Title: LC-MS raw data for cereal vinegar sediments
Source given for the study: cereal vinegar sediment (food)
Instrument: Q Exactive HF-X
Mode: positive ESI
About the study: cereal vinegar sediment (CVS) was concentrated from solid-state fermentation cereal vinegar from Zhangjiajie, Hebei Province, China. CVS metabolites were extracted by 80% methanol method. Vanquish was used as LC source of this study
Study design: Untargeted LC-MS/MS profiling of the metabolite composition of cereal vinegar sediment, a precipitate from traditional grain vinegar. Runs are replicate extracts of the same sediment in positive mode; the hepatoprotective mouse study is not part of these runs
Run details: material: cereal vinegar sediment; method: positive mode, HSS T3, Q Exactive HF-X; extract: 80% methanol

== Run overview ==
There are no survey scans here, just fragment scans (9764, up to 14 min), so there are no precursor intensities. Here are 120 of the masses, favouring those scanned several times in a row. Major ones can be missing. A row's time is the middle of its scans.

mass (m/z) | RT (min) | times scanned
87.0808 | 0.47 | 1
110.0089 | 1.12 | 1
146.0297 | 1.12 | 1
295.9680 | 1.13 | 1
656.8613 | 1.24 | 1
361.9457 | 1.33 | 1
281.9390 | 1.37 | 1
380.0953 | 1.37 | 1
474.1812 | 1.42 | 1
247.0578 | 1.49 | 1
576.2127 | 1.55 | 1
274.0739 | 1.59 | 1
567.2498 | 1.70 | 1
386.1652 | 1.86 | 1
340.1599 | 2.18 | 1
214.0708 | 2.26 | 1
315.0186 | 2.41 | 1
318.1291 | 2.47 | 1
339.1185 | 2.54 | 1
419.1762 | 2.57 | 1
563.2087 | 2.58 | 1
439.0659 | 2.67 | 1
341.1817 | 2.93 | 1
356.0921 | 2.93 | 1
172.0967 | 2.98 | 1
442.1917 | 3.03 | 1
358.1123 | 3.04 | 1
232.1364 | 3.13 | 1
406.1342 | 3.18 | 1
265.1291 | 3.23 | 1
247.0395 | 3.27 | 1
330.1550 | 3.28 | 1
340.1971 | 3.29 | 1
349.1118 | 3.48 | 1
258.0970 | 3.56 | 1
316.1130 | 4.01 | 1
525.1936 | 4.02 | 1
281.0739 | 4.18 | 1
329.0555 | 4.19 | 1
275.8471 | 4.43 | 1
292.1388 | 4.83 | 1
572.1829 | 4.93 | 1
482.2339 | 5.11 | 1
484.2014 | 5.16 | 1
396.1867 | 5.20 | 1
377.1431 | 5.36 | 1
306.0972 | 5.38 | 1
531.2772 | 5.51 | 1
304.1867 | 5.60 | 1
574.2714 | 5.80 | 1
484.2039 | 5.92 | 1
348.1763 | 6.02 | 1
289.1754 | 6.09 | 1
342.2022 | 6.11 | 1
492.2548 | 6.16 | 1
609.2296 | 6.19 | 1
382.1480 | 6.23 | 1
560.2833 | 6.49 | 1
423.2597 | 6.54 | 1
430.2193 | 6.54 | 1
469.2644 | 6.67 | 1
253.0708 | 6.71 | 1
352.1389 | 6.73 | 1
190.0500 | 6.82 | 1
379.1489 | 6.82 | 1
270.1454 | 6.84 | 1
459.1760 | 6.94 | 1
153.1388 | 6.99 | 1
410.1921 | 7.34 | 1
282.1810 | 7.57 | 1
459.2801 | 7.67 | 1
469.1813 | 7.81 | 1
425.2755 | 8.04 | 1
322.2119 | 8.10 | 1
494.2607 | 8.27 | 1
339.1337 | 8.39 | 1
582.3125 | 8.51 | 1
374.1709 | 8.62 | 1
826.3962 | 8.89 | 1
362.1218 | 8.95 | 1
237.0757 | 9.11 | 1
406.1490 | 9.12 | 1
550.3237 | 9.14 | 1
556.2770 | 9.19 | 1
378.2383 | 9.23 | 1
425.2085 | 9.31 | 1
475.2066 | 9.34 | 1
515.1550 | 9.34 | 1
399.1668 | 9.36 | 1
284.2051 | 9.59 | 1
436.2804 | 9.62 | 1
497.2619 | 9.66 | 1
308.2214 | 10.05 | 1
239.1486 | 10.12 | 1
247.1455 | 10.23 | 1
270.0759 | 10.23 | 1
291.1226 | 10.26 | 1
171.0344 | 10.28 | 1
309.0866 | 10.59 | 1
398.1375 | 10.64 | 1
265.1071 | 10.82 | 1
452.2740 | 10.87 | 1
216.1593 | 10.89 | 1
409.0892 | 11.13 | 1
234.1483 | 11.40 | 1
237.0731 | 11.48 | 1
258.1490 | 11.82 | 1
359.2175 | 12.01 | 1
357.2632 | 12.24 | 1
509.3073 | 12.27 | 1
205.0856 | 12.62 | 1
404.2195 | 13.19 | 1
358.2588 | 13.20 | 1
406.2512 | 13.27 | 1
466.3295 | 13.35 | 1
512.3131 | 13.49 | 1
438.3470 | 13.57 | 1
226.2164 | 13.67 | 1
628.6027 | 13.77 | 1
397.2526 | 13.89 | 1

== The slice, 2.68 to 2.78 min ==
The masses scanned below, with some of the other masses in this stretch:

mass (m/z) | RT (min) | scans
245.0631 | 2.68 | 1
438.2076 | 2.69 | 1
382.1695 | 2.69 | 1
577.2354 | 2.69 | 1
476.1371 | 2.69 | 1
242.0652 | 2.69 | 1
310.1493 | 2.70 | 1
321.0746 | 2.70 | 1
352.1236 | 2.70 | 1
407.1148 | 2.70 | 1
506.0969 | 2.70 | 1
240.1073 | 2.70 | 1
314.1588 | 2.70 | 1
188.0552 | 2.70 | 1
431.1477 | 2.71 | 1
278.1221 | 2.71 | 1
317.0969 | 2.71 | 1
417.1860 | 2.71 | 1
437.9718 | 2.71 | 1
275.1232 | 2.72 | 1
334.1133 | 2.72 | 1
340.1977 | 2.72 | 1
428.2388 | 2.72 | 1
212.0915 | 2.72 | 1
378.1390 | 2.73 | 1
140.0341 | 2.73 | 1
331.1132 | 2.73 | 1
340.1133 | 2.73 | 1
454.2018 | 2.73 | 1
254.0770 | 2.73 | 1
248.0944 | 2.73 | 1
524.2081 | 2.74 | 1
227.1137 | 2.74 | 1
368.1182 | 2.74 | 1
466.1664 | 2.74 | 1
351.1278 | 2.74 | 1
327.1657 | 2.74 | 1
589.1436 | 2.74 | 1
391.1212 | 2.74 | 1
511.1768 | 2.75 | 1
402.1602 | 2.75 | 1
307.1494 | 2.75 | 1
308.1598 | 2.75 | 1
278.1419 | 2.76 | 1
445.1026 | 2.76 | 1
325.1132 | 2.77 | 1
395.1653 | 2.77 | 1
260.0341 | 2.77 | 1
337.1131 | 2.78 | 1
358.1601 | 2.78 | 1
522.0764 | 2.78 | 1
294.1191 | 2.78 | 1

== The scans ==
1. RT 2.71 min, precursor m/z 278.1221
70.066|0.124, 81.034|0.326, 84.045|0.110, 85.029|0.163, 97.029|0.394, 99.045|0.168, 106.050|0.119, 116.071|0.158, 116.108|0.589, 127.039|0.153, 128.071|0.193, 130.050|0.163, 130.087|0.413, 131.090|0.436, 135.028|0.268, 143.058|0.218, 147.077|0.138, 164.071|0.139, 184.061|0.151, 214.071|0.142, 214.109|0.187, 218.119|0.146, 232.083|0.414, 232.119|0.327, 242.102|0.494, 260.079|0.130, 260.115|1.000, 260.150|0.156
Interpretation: Likely formula C11H19NO7 ([M+H]+, ion C11H20NO7+). A better scan would help confirm this.
Peak assignments: 70.066: C4H8N+; 81.034: C5H5O+; 84.045: C4H6NO+; 85.029: C4H5O2+; 97.029: C5H5O2+; 99.045: C5H7O2+; 106.050: C3H8NO3+; 116.071: C5H10NO2+; 116.108: C6H14NO+; 127.039: C6H7O3+; 128.071: C6H10NO2+; 130.050: C5H8NO3+; 130.087: C6H12NO2+; 164.071: C9H10NO2+; 184.061: C8H10NO4+; 214.071: C9H12NO5+; 214.109: C10H16NO4+; 232.083: C9H14NO6+; 232.119: C10H18NO5+; 260.115: C11H18NO6+

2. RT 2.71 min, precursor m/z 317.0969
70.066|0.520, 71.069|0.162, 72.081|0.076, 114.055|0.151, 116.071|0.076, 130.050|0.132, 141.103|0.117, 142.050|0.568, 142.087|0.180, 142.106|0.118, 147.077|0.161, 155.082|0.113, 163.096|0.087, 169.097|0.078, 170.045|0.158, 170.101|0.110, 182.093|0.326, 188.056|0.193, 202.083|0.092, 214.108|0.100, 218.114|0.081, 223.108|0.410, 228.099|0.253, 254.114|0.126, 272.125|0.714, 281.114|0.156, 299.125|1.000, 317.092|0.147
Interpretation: Losses from the precursor: C5H7NO3 to 188.056. Small ions: 155.082 C7H11N2O2+, 147.077 C5H11N2O3+, 142.087 C7H12NO2+, 142.050 C6H8NO3+, 141.103 C7H13N2O+, 130.050 C5H8NO3+, 116.071 C5H10NO2+, 114.055 C5H8NO2+, 72.081 C4H10N+, 70.066 C4H8N+. Formula: undetermined. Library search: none.

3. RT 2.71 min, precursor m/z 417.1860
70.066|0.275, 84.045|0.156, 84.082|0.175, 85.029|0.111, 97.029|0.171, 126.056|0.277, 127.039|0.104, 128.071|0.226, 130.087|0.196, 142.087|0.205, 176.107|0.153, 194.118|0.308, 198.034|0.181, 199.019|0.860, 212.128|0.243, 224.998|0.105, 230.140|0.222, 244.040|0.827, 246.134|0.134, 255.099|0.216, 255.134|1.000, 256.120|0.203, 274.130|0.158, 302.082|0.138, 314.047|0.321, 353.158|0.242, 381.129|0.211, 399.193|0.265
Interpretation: Losses from the precursor: C6H10O5 to 255.134. Small ions: 142.087 C7H12NO2+, 130.087 C6H12NO2+, 128.071 C6H10NO2+, 127.039 C6H7O3+, 126.056 C6H8NO2+, 97.029 C5H5O2+, 85.029 C4H5O2+, 84.082 C5H10N+, 84.045 C4H6NO+, 70.066 C4H8N+. Candidate ion formulas, none certain: C18H29N2O9+, score 0.19. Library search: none.

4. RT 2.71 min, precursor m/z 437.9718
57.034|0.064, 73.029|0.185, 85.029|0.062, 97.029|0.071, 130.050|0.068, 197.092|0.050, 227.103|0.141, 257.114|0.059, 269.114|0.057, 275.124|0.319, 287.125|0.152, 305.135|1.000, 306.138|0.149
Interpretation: Small ions: 130.050 C5H8NO3+, 97.029 C5H5O2+, 85.029 C4H5O2+, 73.029 C3H5O2+, 57.034 C3H5O+. Formula: undetermined. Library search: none.

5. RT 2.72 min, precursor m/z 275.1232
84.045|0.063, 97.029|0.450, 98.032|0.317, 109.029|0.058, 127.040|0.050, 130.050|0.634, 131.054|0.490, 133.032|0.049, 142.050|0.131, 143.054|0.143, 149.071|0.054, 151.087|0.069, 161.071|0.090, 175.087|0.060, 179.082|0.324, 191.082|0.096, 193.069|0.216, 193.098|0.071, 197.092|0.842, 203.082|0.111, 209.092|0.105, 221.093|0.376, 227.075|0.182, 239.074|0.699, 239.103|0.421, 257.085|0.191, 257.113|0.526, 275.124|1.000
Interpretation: Likely formula C11H18N2O6 ([M+H]+, ion C11H19N2O6+).
Peak assignments: 84.045: C4H6NO+; 97.029: C5H5O2+; 109.029: C6H5O2+; 127.040: C6H7O3+; 130.050: C5H8NO3+; 142.050: C6H8NO3+; 149.071: C8H9N2O+; 151.087: C8H11N2O+; 161.071: C9H9N2O+; 175.087: C10H11N2O+; 179.082: C9H11N2O2+; 191.082: C10H11N2O2+; 193.098: C10H13N2O2+; 197.092: C9H13N2O3+; 203.082: C11H11N2O2+; 209.092: C10H13N2O3+; 221.093: C11H13N2O3+; 239.103: C11H15N2O4+; 257.113: C11H17N2O5+; 275.124: precursor

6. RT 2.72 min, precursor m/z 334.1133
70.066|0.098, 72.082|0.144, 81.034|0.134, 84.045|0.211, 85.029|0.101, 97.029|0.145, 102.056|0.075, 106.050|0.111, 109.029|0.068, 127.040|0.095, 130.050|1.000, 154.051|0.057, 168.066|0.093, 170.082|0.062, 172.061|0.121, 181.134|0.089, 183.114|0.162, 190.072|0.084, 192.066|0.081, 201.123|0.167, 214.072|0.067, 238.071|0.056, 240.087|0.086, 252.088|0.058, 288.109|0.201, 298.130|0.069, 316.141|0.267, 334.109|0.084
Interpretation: The ion is best explained as C13H20NO9+.
Peak assignments: 70.066: C4H8N+; 72.082: C4H10N+; 81.034: C5H5O+; 84.045: C4H6NO+; 85.029: C4H5O2+; 97.029: C5H5O2+; 102.056: C4H8NO2+; 106.050: C3H8NO3+; 109.029: C6H5O2+; 127.040: C6H7O3+; 130.050: C5H8NO3+; 154.051: C7H8NO3+; 168.066: C8H10NO3+; 170.082: C8H12NO3+; 172.061: C7H10NO4+; 190.072: C7H12NO5+; 192.066: C10H10NO3+; 214.072: C9H12NO5+; 238.071: C11H12NO5+; 240.087: C11H14NO5+; 252.088: C12H14NO5+; 288.109: C12H18NO7+

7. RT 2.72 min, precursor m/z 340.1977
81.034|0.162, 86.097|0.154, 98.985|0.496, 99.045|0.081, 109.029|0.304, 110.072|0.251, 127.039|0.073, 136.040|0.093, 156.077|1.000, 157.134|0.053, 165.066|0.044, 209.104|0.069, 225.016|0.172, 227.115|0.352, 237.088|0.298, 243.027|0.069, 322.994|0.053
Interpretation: [M+H]+ of C15H25N5O4; a weak lead is CCC(C)C(N)C(=O)NC(C)C(=O)NC(Cc1cnc[nH]1)C(=O)O or something close to it. Likely class: Polypeptides.
Peak assignments: 81.034: C5H5O+; 86.097: C5H12N+; 99.045: C5H7O2+; 109.029: C6H5O2+; 110.072: C5H8N3+; 127.039: C6H7O3+; 136.040: C7H6NO2+; 156.077: C6H10N3O2+; 157.134: C8H17N2O+; 165.066: C8H9N2O2+; 209.104: C9H13N4O2+; 227.115: C9H15N4O3+; 237.088: C11H13N2O4+

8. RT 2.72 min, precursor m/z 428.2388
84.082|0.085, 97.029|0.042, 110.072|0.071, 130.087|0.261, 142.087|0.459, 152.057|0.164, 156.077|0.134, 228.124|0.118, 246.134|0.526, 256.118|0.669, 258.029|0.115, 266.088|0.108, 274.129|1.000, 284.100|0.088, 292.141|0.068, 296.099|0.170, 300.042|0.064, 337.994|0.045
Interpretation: Ion formula probably C20H34N3O7+.
Peak assignments: 84.082: C5H10N+; 97.029: C5H5O2+; 110.072: C5H8N3+; 130.087: C6H12NO2+; 142.087: C7H12NO2+; 152.057: C4H10NO5+; 156.077: C6H10N3O2+; 228.124: C11H18NO4+; 246.134: C11H20NO5+; 256.118: C12H18NO5+; 274.129: C12H20NO6+; 292.141: C12H22NO7+

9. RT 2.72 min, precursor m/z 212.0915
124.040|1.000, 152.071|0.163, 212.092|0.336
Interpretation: Ion formula C10H14NO4+; adduct and structure open.
Peak assignments: 124.040: C6H6NO2+; 152.071: C8H10NO2+; 212.092: precursor

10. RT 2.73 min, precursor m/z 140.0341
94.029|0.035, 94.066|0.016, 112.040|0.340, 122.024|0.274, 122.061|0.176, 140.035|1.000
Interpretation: Likely formula C6H5NO3 ([M+H]+, ion C6H6NO3+).
Peak assignments: 94.029: C5H4NO+; 112.040: C5H6NO2+; 122.024: C6H4NO2+; 140.035: precursor
Candidates for C6H5NO3 [M+H]+, with the chance of each: 2-oxo-1H-pyridine-3-carboxylic acid, O=C(O)c1ccc[nH]c1=O, p=0.23; 5-hydroxy-6-oxo-1H-pyridine-2-carbaldehyde, O=Cc1ccc(O)c(=O)[nH]1, p=0.04; something else, p=0.73

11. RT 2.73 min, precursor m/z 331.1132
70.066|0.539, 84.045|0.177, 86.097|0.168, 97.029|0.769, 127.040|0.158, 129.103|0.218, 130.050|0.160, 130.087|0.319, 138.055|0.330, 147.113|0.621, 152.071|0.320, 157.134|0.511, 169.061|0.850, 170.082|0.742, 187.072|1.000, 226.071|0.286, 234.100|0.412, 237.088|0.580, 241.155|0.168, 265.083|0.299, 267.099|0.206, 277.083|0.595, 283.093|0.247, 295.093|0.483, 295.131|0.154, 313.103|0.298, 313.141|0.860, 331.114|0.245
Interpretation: Losses from the precursor: 2 H2O to 295.093, 3 H2O to 277.083, CH2O2 + H2O to 267.099, C6H10O5 to 169.061. Small ions: 170.082 C8H12NO3+, 169.061 C7H9N2O3+, 157.134 C8H17N2O+, 152.071 C8H10NO2+, 147.113 C6H15N2O2+, 138.055 C7H8NO2+, 130.087 C6H12NO2+, 130.050 C5H8NO3+, 129.103 C6H13N2O+, 127.040 C6H7O3+, 97.029 C5H5O2+, 86.097 C5H12N+, 84.045 C4H6NO+, 70.066 C4H8N+. Formula: undetermined. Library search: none.

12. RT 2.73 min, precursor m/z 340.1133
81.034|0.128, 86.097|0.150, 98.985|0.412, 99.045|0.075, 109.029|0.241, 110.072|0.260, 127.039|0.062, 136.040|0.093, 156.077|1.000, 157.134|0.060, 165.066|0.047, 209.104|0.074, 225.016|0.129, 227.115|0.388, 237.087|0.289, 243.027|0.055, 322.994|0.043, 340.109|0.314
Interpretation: Small ions: 157.134 C8H17N2O+, 156.077 C6H10N3O2+, 127.039 C6H7O3+, 110.072 C5H8N3+, 109.029 C6H5O2+, 99.045 C5H7O2+, 86.097 C5H12N+, 81.034 C5H5O+. Formula: undetermined. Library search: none.

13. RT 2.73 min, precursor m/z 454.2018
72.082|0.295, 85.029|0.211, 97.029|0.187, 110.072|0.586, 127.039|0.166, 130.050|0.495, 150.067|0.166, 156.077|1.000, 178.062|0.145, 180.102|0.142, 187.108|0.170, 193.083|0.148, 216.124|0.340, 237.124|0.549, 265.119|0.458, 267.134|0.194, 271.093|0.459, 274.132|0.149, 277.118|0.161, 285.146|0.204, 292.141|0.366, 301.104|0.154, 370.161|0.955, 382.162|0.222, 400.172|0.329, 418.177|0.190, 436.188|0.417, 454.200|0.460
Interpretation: Ion formula probably C17H32N3O11+.
Peak assignments: 72.082: C4H10N+; 85.029: C4H5O2+; 97.029: C5H5O2+; 110.072: C5H8N3+; 127.039: C6H7O3+; 130.050: C5H8NO3+; 150.067: C7H8N3O+; 156.077: C6H10N3O2+; 178.062: C8H8N3O2+; 180.102: C10H14NO2+; 187.108: C8H15N2O3+; 193.083: C6H13N2O5+; 216.124: C10H18NO4+; 237.124: C12H17N2O3+; 274.132: C15H18N2O3+•; 285.146: C13H21N2O5+; 292.141: C12H22NO7+; 382.162: C17H24N3O7+; 400.172: C17H26N3O8+; 454.200: precursor

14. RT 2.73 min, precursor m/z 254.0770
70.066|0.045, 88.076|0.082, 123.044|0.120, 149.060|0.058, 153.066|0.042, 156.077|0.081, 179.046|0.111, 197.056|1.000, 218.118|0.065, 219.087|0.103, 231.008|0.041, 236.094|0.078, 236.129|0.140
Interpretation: Formula C10H11N3O5 ([M+H]+), rings plus double bonds: 7. No structure assigned.
Peak assignments: 70.066: C4H8N+; 123.044: C7H7O2+; 149.060: C9H9O2+; 153.066: C7H9N2O2+; 156.077: C6H10N3O2+; 179.046: C8H7N2O3+; 197.056: C8H9N2O4+

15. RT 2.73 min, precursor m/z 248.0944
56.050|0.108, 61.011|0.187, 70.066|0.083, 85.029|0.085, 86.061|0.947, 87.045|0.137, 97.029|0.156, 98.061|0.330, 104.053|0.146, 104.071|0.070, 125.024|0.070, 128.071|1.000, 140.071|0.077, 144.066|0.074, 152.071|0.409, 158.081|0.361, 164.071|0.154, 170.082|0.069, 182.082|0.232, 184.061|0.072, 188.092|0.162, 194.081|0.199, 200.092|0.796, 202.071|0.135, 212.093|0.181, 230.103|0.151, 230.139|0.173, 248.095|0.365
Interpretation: Losses from the precursor: CH4S to 200.092. Candidate ion formulas, none certain: C10H18NO4S+, score 0.55. The first would be C10H17NO4S as [M+H]+. Under C10H18NO4S+: fragment formulas: 212.093 C10H14NO4+, 200.092 C9H14NO4+, 194.081 C10H12NO3+, 188.092 C8H14NO4+, 184.061 C8H10NO4+, 182.082 C9H12NO3+, 170.082 C8H12NO3+, 164.071 C9H10NO2+, 158.081 C7H12NO3+, 152.071 C8H10NO2+, 144.066 C6H10NO3+, 140.071 C7H10NO2+, 128.071 C6H10NO2+, 125.024 C6H5O3+, 104.071 C4H10NO2+, 104.053 C4H10NS+, 98.061 C5H8NO+, 97.029 C5H5O2+, 87.045 C4H7O2+, 86.061 C4H8NO+, 85.029 C4H5O2+, 70.066 C4H8N+, 61.011 C2H5S+, 56.050 C3H6N+. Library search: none.

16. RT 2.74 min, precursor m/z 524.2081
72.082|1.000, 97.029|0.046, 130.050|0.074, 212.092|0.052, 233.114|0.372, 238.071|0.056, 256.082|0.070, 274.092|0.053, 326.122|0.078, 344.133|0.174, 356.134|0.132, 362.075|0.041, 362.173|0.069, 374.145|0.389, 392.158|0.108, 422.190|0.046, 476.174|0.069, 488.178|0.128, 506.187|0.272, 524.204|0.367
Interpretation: Small ions: 130.050 C5H8NO3+, 72.082 C4H10N+. Formula: undetermined. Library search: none.

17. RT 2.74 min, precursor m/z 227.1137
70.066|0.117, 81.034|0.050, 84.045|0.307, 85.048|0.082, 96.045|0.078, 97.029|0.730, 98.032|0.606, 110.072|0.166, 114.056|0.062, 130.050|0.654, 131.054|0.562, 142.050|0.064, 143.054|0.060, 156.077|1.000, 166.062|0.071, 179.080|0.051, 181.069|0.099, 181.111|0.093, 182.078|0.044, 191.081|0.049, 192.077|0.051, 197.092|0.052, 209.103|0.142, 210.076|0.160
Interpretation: [M+H]+ of C9H14N4O3; a weak lead is Alanylhistidine, CC(N)C(=O)NC(Cc1cnc[nH]1)C(=O)O or something close to it.
Peak assignments: 70.066: C4H8N+; 81.034: C5H5O+; 84.045: C4H6NO+; 96.045: C5H6NO+; 97.029: C5H5O2+; 110.072: C5H8N3+; 114.056: C5H8NO2+; 130.050: C5H8NO3+; 142.050: C6H8NO3+; 156.077: C6H10N3O2+; 166.062: C7H8N3O2+; 192.077: C9H10N3O2+
Candidates for C9H14N4O3 [M+H]+, with the chance of each: Alanylhistidine, CC(N)C(=O)NC(Cc1cnc[nH]1)C(=O)O, p=0.16; something else, p=0.84

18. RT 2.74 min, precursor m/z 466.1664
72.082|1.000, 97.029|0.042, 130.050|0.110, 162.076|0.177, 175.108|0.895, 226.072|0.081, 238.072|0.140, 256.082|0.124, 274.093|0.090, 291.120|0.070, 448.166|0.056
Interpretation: Candidate ion formulas, none certain: C17H28N3O12+, score 0.74. The first would be C17H27N3O12 as [M+H]+. Under C17H28N3O12+: fragments: 291.120 C11H19N2O7+, 274.093 C11H16NO7+, 256.082 C11H14NO6+, 238.072 C11H12NO5+, 226.072 C10H12NO5+, 175.108 C7H15N2O3+, 162.076 C6H12NO4+, 130.050 C5H8NO3+, 97.029 C5H5O2+, 72.082 C4H10N+. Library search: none.

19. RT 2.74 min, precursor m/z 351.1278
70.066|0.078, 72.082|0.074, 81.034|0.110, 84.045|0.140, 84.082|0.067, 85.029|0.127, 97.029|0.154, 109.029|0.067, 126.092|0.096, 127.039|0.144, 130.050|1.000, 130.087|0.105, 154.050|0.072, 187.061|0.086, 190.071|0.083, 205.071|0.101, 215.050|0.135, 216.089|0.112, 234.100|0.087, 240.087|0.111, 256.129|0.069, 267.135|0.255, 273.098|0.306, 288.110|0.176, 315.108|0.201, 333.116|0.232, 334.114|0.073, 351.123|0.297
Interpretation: Losses from the precursor: 2 H2O to 315.108, C6H10O4 to 205.071. Small ions: 154.050 C7H8NO3+, 130.087 C6H12NO2+, 130.050 C5H8NO3+, 127.039 C6H7O3+, 126.092 C7H12NO+, 109.029 C6H5O2+, 97.029 C5H5O2+, 85.029 C4H5O2+, 84.082 C5H10N+, 84.045 C4H6NO+, 81.034 C5H5O+, 72.082 C4H10N+, 70.066 C4H8N+. Formula: undetermined. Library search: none.

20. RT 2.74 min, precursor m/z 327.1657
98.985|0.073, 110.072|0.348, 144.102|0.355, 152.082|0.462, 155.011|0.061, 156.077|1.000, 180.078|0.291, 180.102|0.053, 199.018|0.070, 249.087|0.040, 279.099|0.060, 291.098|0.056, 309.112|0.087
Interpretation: Ion formula probably C14H23N4O5+.
Peak assignments: 110.072: C5H8N3+; 144.102: C7H14NO2+; 152.082: C7H10N3O+; 156.077: C6H10N3O2+; 180.078: C8H10N3O2+; 180.102: C10H14NO2+

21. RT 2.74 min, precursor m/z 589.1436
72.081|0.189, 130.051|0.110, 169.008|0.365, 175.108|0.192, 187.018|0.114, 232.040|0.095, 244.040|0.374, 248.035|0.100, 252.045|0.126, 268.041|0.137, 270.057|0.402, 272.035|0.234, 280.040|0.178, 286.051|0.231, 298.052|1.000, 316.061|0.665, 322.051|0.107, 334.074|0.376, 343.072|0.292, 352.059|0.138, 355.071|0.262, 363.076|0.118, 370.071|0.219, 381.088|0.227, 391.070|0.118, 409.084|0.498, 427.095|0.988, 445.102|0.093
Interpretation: Losses from the precursor: C6H10O5 to 427.095, C6H12O6 to 409.084. Small ions: 130.051 C5H8NO3+, 72.081 C4H10N+. Formula: undetermined. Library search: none.

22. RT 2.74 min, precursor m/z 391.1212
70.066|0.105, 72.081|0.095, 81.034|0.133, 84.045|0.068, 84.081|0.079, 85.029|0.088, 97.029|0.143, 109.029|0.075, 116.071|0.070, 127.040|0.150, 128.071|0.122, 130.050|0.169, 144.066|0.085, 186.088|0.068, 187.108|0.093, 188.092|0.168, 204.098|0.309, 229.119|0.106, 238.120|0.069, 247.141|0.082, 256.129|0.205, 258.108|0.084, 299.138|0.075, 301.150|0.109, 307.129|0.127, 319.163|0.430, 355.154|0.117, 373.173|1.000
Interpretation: Small ions: 144.066 C6H10NO3+, 130.050 C5H8NO3+, 128.071 C6H10NO2+, 127.040 C6H7O3+, 116.071 C5H10NO2+, 109.029 C6H5O2+, 97.029 C5H5O2+, 85.029 C4H5O2+, 84.081 C5H10N+, 84.045 C4H6NO+, 81.034 C5H5O+, 72.081 C4H10N+, 70.066 C4H8N+. Formula: undetermined. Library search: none.

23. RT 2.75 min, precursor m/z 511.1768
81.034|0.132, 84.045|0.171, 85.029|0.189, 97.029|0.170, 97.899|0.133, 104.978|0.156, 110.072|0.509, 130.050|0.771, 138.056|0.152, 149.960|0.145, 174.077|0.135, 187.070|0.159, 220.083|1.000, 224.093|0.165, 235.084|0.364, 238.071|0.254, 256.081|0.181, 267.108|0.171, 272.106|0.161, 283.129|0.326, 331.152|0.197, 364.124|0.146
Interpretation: Small ions: 138.056 C7H8NO2+, 130.050 C5H8NO3+, 110.072 C5H8N3+, 97.029 C5H5O2+, 85.029 C4H5O2+, 84.045 C4H6NO+, 81.034 C5H5O+. Formula: undetermined. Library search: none.

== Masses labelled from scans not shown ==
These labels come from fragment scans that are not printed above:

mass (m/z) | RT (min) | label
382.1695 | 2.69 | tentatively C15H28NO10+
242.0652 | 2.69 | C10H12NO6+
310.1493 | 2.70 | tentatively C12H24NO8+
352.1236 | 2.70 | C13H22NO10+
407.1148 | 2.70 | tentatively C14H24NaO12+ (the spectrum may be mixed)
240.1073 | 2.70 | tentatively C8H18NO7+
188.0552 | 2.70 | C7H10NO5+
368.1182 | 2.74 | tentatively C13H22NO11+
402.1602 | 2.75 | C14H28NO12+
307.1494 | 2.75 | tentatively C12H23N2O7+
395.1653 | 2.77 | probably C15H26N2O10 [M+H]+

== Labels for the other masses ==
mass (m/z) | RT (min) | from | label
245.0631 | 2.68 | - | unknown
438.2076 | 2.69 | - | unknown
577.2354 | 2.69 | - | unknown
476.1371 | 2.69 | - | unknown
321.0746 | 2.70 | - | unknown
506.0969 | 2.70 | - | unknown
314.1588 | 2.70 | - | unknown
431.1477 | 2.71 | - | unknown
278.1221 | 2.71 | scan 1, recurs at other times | probably C11H19NO7 [M+H]+ (perhaps background, or a peak's tail)
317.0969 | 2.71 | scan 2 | unknown
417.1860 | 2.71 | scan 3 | unknown
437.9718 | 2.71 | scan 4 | unknown
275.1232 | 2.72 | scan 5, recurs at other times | probably C11H18N2O6 [M+H]+ (perhaps background, or a peak's tail)
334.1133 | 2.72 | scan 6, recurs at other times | C13H20NO9+ (perhaps background, or a peak's tail)
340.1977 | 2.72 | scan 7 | tentatively CCC(C)C(N)C(=O)NC(C)C(=O)NC(Cc1cnc[nH]1)C(=O)O or an isomer, C15H25N5O4 [M+H]+
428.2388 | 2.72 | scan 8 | tentatively C20H34N3O7+
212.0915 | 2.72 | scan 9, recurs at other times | C10H14NO4+ (perhaps background, or a peak's tail)
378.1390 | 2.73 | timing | probably [M+H-NH3]+ of the molecule that gives 395.1653 (C15H26N2O10)
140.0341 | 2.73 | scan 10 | probably C6H5NO3 [M+H]+
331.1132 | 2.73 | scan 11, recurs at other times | unknown (perhaps background, or a peak's tail)
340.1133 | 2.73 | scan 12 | unknown
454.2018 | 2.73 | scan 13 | tentatively C17H32N3O11+
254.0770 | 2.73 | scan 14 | probably C10H11N3O5 [M+H]+
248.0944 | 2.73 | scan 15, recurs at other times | unknown (perhaps background, or a peak's tail)
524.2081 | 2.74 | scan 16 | unknown
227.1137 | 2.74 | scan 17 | tentatively Alanylhistidine or an isomer, C9H14N4O3 [M+H]+
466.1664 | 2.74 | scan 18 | unknown
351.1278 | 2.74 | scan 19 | unknown
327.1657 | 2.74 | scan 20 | tentatively C14H23N4O5+
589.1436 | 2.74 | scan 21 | unknown
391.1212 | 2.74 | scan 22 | unknown
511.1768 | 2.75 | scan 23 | unknown
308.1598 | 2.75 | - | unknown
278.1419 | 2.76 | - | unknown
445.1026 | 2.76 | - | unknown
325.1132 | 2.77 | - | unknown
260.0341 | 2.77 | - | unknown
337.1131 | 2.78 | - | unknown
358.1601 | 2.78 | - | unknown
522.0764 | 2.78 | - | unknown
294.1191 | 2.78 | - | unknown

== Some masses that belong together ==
- At 2.77 min, 2 masses probably come from one molecule, C15H26N2O10: 395.1653 [M+H]+ and 378.1390 [M+H-NH3]+.